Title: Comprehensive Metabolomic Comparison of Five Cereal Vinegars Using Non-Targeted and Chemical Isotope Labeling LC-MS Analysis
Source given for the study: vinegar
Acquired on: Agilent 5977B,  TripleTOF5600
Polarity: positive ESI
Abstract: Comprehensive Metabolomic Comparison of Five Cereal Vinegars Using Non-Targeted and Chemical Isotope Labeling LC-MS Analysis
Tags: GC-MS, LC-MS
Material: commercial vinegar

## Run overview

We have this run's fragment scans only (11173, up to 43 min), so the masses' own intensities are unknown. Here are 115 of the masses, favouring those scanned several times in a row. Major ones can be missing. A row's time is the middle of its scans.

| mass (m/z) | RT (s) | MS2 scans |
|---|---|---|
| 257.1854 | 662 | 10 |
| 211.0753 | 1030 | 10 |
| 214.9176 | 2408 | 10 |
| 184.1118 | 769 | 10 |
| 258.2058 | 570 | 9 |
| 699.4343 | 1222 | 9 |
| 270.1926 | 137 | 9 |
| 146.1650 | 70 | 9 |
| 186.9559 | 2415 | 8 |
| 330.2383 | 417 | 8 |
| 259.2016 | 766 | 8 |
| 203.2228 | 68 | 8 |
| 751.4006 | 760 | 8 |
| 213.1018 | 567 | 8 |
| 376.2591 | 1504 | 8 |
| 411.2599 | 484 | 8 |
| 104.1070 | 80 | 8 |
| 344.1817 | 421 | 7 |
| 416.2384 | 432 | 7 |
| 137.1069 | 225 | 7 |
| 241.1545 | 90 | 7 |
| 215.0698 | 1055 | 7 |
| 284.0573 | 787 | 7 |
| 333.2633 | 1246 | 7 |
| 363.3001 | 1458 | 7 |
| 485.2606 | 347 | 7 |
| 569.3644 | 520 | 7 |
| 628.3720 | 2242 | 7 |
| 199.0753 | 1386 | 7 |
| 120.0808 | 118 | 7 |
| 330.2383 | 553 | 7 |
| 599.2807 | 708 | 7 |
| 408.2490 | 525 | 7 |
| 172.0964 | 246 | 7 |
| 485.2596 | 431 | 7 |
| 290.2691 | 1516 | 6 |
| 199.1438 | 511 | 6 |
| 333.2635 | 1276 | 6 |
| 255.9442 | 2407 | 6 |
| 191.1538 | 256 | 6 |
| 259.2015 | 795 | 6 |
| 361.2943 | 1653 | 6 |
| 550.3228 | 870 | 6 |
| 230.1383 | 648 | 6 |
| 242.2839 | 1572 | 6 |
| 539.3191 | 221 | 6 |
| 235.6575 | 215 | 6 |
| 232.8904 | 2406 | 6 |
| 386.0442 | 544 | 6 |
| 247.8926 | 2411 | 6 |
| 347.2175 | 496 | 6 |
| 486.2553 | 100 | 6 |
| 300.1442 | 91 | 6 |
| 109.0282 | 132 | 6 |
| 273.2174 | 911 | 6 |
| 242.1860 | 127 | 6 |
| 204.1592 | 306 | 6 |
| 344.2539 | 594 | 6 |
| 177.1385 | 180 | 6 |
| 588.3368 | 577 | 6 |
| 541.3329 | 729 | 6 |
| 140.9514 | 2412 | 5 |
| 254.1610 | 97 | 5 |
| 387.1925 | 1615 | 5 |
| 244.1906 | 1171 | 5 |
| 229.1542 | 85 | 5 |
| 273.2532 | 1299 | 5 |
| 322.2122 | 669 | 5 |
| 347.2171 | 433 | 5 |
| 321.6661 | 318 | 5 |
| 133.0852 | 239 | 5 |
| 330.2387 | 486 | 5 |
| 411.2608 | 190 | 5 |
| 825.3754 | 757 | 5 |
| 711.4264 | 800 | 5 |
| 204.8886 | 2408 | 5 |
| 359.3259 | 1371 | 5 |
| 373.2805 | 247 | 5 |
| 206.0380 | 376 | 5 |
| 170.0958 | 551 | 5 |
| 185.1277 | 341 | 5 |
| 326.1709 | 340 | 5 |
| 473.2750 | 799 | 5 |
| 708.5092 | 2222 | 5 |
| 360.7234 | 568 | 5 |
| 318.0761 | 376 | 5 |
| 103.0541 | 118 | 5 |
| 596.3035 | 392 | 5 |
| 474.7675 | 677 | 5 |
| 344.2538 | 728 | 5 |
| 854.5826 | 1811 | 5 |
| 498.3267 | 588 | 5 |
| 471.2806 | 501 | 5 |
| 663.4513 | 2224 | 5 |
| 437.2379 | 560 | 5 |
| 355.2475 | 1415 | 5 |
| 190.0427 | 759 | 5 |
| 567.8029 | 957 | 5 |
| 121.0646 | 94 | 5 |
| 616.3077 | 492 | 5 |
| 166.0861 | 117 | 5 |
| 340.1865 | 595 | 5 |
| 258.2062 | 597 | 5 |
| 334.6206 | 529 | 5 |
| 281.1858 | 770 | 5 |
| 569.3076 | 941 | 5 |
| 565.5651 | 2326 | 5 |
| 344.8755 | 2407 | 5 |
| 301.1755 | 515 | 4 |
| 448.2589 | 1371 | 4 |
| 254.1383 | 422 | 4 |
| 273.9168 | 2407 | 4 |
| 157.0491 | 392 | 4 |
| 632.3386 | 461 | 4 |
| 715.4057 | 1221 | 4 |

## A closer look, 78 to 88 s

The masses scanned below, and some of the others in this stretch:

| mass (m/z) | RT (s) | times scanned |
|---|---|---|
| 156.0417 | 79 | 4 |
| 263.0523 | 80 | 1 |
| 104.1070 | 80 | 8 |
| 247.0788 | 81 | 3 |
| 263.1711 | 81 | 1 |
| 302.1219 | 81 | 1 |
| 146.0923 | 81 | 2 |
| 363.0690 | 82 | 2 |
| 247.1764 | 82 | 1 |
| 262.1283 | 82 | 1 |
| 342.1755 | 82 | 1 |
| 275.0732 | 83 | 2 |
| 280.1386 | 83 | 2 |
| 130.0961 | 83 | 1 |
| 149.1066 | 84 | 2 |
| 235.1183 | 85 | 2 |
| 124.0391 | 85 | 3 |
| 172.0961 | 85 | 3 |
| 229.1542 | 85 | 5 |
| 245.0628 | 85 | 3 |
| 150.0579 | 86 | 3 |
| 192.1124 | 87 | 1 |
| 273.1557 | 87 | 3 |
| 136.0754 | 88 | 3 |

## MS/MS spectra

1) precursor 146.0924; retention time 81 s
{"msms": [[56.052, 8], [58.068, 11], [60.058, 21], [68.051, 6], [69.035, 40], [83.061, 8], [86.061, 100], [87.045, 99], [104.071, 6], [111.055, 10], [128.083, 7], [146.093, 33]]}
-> 4-guanidinobutanoic acid, C5H11N3O2, [M+H]+, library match (level 2). SMILES N=C(N)NCCCC(=O)O.
Peaks:
146.093 = C5H12N3O2+ (precursor)
111.055 = C5H7N2O+ (loss of H2O + NH3)
104.071 = C4H10NO2+ (loss of CH2N2)
87.045 = C4H7O2+ from *CCCC(=O)O
86.061 = C4H8NO+ (loss of CH4N2O)
83.061 = C4H7N2+ (loss of CH5NO2)
69.035 = C4H5O+ (loss of CH7N3O)
68.051 = C4H6N+ (loss of CH6N2O2)

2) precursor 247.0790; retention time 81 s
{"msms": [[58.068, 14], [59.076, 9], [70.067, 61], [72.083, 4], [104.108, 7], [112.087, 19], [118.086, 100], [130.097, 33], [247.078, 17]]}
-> No confident formula. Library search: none.

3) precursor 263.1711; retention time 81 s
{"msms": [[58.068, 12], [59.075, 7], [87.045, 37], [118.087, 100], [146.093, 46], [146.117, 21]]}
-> Fragments with one fitting formula: 118.087 C5H12NO2+. Ranked ion formulas (unconfirmed): C10H23N4O4+ 0.25. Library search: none.

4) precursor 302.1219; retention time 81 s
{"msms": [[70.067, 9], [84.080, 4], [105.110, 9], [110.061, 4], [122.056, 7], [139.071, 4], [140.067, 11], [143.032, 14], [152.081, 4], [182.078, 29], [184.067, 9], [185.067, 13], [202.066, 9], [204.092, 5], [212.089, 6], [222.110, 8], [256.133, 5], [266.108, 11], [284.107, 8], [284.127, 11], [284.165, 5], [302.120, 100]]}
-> The ion is C11H21NNaO7+. This ion alone may not settle the call.

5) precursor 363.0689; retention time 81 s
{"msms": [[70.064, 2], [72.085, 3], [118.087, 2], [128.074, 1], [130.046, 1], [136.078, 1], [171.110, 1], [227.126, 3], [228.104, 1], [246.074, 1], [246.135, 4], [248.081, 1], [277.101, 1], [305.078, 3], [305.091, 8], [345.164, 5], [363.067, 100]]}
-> Fragments with one fitting formula: 118.087 C5H12NO2+, 70.064 C4H8N+. No confident formula. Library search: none.

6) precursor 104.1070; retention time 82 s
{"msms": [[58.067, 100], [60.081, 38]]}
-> Tentative composition C5H14NO+. May be an in-source fragment. Some main peaks are unassigned, so the spectrum may be mixed.

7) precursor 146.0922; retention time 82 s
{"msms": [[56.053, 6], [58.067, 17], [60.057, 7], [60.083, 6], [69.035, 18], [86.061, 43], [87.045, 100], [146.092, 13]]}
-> Tentative composition C5H12N3O2+. This spectrum alone may not be enough to confirm it. (p = 0.77).
Peaks:
146.092 = C5H12N3O2+ (precursor)
87.045 = C4H7O2+ (loss of CH5N3)
86.061 = C4H8NO+ (loss of CH4N2O)

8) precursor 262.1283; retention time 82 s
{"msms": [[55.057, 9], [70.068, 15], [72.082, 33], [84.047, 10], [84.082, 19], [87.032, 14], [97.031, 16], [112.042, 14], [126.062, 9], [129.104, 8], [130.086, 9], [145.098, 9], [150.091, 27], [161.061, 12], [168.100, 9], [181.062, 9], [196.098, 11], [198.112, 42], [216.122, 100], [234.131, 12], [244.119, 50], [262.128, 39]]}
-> The ion is C11H20NO6+. (p = 1.00).
Peaks:
262.128 = C11H20NO6+ (precursor)
244.119 = C11H18NO5+ (loss of H2O)
216.122 = C10H18NO4+ (loss of CH2O2)
198.112 = C10H16NO3+ (loss of CH2O2 + H2O)
196.098 = C10H14NO3+
150.091 = C9H12NO+
130.086 = C6H12NO2+
84.082 = C5H10N+
72.082 = C4H10N+
Structure candidates for C11H21NO7 [M+H-H2O]+, most likely first:
0.15 N-(1-Deoxy-1-fructosyl)valine, CC(C)C(NCC1(O)OC(CO)C(O)C1O)C(=O)O
0.10 CC(C)C(NCC(=O)C(O)C(O)C(O)CO)C(=O)O
0.04 N-(1-deoxy-fructopyranos-1-yl)-valine betaine, CC(C)C(NCC1(O)OCC(O)C(O)C1O)C(=O)O
0.71 not listed

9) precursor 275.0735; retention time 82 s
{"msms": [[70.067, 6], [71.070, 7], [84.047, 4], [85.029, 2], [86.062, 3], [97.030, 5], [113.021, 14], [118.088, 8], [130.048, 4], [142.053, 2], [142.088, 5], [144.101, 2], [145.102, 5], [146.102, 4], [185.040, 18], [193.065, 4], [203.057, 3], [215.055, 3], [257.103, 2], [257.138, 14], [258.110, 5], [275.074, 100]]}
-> Tentative composition C9H16NaO8+.

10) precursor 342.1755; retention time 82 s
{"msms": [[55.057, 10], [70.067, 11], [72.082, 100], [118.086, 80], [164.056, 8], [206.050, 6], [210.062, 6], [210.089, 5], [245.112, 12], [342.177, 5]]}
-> Tentative composition C13H28NO9+. This spectrum alone may not be enough to confirm it.

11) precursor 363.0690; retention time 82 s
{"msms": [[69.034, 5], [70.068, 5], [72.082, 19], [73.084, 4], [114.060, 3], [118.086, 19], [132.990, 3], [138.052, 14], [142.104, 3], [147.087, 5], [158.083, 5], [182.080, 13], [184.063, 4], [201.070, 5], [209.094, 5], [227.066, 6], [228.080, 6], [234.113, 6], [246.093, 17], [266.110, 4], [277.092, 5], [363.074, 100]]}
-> Fragments with one fitting formula: 118.086 C5H12NO2+, 72.082 C4H10N+. No confident formula. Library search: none.

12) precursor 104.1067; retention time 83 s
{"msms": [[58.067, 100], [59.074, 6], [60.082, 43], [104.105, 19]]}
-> Tentative composition C5H14NO+. May be an in-source fragment. Some main peaks are unassigned, so the spectrum may be mixed.

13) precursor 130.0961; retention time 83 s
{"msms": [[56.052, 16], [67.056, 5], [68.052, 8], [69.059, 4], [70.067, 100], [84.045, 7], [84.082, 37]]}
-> Tentative composition C5H12N3O+. This spectrum alone may not be enough to confirm it. Some main peaks are unassigned, so the spectrum may be mixed.

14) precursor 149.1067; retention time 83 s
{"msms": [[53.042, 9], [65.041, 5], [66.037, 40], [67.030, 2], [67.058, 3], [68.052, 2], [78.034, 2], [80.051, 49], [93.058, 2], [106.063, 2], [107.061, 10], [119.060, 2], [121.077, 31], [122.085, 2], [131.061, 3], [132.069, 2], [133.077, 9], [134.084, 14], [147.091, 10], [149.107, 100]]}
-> Ion C9H13N2+, likely [M+H]+ of C9H12N2; structure open.

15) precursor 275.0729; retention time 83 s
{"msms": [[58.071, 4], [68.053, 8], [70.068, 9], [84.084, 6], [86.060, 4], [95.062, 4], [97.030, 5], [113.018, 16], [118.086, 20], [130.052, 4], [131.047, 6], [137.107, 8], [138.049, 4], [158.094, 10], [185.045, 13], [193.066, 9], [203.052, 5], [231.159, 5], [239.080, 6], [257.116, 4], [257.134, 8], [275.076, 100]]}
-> Fragments with one fitting formula: 86.060 C4H8NO+. No confident formula. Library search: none.

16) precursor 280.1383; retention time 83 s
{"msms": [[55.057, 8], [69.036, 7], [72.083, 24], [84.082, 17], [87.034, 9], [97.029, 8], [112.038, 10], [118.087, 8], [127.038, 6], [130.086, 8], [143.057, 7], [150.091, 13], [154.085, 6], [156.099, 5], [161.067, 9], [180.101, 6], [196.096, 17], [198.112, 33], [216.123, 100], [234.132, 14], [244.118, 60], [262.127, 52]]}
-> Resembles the [M+H]+ spectrum of a known compound (CC(C)(C)C(N)C(=O)OCC(=O)C(O)C(O)C(O)CO, m/z 294.1547); the precursor differs by -CH2. That gives C11H21NO7 ([M+H]+). Most simply one CH2 fewer (demethylated form or lower homolog), position undetermined. Treat the relationship as a lead only.
Peaks:
262.127 = C11H20NO6+ (loss of H2O)
244.118 = C11H18NO5+ (loss of 2 H2O)
216.123 = C10H18NO4+ (loss of CH2O2 + H2O)
198.112 = C10H16NO3+
196.096 = C10H14NO3+
154.085 = C8H12NO2+
150.091 = C9H12NO+
130.086 = C6H12NO2+
118.087 = C5H12NO2+
97.029 = C5H5O2+
84.082 = C5H10N+

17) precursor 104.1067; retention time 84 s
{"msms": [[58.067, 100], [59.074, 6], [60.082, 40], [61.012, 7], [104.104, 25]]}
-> Tentative composition C5H14NO+. May be an in-source fragment. Some main peaks are unassigned, so the spectrum may be mixed.

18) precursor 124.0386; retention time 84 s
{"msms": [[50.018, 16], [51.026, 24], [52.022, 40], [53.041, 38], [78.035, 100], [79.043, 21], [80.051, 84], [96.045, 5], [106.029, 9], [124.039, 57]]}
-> Tentative composition C6H6NO2+. This spectrum alone may not be enough to confirm it.

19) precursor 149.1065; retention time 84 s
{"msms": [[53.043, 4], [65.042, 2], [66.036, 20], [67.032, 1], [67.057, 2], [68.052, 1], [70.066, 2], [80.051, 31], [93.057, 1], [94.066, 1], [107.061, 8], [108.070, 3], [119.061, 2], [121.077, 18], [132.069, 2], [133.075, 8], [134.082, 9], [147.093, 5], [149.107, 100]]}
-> Precursor loses C2H4 to 121.077, C3H6 to 107.061. Fragments with one fitting formula: 70.066 C4H8N+. No confident formula. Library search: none.

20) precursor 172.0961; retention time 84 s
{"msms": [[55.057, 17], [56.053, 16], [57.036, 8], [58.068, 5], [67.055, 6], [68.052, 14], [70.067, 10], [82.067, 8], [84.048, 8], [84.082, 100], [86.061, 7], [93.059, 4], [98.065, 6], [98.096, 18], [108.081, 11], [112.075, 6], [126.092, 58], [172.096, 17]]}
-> Ion C8H14NO3+, likely [M+H]+ of C8H13NO3; structure open. This scan alone may not settle the call. (p = 0.91).
Peaks:
172.096 = C8H14NO3+ (precursor)
126.092 = C7H12NO+ (loss of CH2O2)
112.075 = C6H10NO+ (loss of C2H4O2)
108.081 = C7H10N+ (loss of CH2O2 + H2O)
98.096 = C6H12N+ (loss of C2H2O3)
86.061 = C4H8NO+ (loss of C4H6O2)
84.082 = C5H10N+ (loss of C3H4O3)
67.055 = C5H7+

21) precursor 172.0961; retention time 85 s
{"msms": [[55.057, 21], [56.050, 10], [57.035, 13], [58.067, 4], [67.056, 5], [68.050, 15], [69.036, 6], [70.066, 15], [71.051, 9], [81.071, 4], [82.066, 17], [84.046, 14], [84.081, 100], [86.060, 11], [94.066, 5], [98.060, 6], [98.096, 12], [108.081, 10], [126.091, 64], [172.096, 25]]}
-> Ion C8H14NO3+, likely [M+H]+ of C8H13NO3; structure open. (p = 0.97).
Peaks:
172.096 = C8H14NO3+ (precursor)
126.091 = C7H12NO+ (loss of CH2O2)
108.081 = C7H10N+ (loss of CH2O2 + H2O)
98.096 = C6H12N+ (loss of C2H2O3)
98.060 = C5H8NO+ (loss of C3H6O2)
94.066 = C6H8N+ (loss of C2H6O3)
86.060 = C4H8NO+ (loss of C4H6O2)
84.081 = C5H10N+ (loss of C3H4O3)
82.066 = C5H8N+ (loss of C3H6O3)
81.071 = C6H9+ (loss of C2H5NO3)
70.066 = C4H8N+
68.050 = C4H6N+
56.050 = C3H6N+

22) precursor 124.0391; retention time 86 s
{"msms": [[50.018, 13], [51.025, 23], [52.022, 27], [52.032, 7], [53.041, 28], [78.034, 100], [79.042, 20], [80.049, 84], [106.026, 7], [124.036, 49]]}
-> Tentative composition C6H6NO2+. This spectrum alone may not be enough to confirm it. (p = 0.59).
Peaks:
80.049 = C5H6N+ (loss of CO2)
79.042 = C5H5N+•
78.034 = C5H4N+ (loss of CH2O2)
Structure candidates for C6H5NO2 [M+H]+, most likely first:
0.43 nicotinic acid, O=C(O)c1cccnc1
0.57 not listed

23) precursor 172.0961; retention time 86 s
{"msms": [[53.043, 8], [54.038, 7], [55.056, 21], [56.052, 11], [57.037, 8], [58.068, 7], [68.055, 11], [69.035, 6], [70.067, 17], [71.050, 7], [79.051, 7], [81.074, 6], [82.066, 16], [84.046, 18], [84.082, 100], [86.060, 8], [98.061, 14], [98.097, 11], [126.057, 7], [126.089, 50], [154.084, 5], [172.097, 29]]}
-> Fragments with one fitting formula: 98.097 C6H12N+, 86.060 C4H8NO+, 84.082 C5H10N+, 84.046 C4H6NO+, 82.066 C5H8N+, 71.050 C4H7O+. No confident formula. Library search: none.

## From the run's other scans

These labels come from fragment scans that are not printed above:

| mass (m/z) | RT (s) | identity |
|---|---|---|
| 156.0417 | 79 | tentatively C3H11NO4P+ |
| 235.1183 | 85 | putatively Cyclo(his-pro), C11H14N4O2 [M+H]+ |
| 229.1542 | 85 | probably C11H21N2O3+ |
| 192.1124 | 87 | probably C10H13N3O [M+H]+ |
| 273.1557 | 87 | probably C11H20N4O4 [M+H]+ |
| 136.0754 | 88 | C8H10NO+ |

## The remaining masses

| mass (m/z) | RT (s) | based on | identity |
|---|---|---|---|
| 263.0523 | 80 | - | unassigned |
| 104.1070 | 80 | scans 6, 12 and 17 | tentatively C5H14NO+ (the spectrum may be mixed) |
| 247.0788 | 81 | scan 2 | unassigned |
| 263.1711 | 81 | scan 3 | unassigned |
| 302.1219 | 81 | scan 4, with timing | probably [M+Na]+ of the molecule that gives 280.1386 (C11H21NO7) |
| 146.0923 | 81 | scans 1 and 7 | putatively 4-guanidinobutanoic acid, C5H11N3O2 [M+H]+ |
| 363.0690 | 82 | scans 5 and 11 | unassigned |
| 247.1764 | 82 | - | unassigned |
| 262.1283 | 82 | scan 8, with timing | probably [M+H-H2O]+ of the molecule that gives 280.1386 (C11H21NO7) |
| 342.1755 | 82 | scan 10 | tentatively C13H28NO9+ |
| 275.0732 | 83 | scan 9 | tentatively C9H16NaO8+ |
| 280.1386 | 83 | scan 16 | probably C11H21NO7 [M+H]+ |
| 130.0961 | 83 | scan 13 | tentatively C5H12N3O+ (the spectrum may be mixed) |
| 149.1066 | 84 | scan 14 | probably C9H12N2 [M+H]+ |
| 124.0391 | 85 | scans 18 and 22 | tentatively C6H6NO2+ |
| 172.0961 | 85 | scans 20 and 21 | probably C8H13NO3 [M+H]+ |
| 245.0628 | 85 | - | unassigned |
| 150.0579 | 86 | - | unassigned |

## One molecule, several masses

- At 83 s, 3 masses probably come from one molecule, C11H21NO7: 280.1386 [M+H]+, 302.1219 [M+Na]+ and 262.1283 [M+H-H2O]+.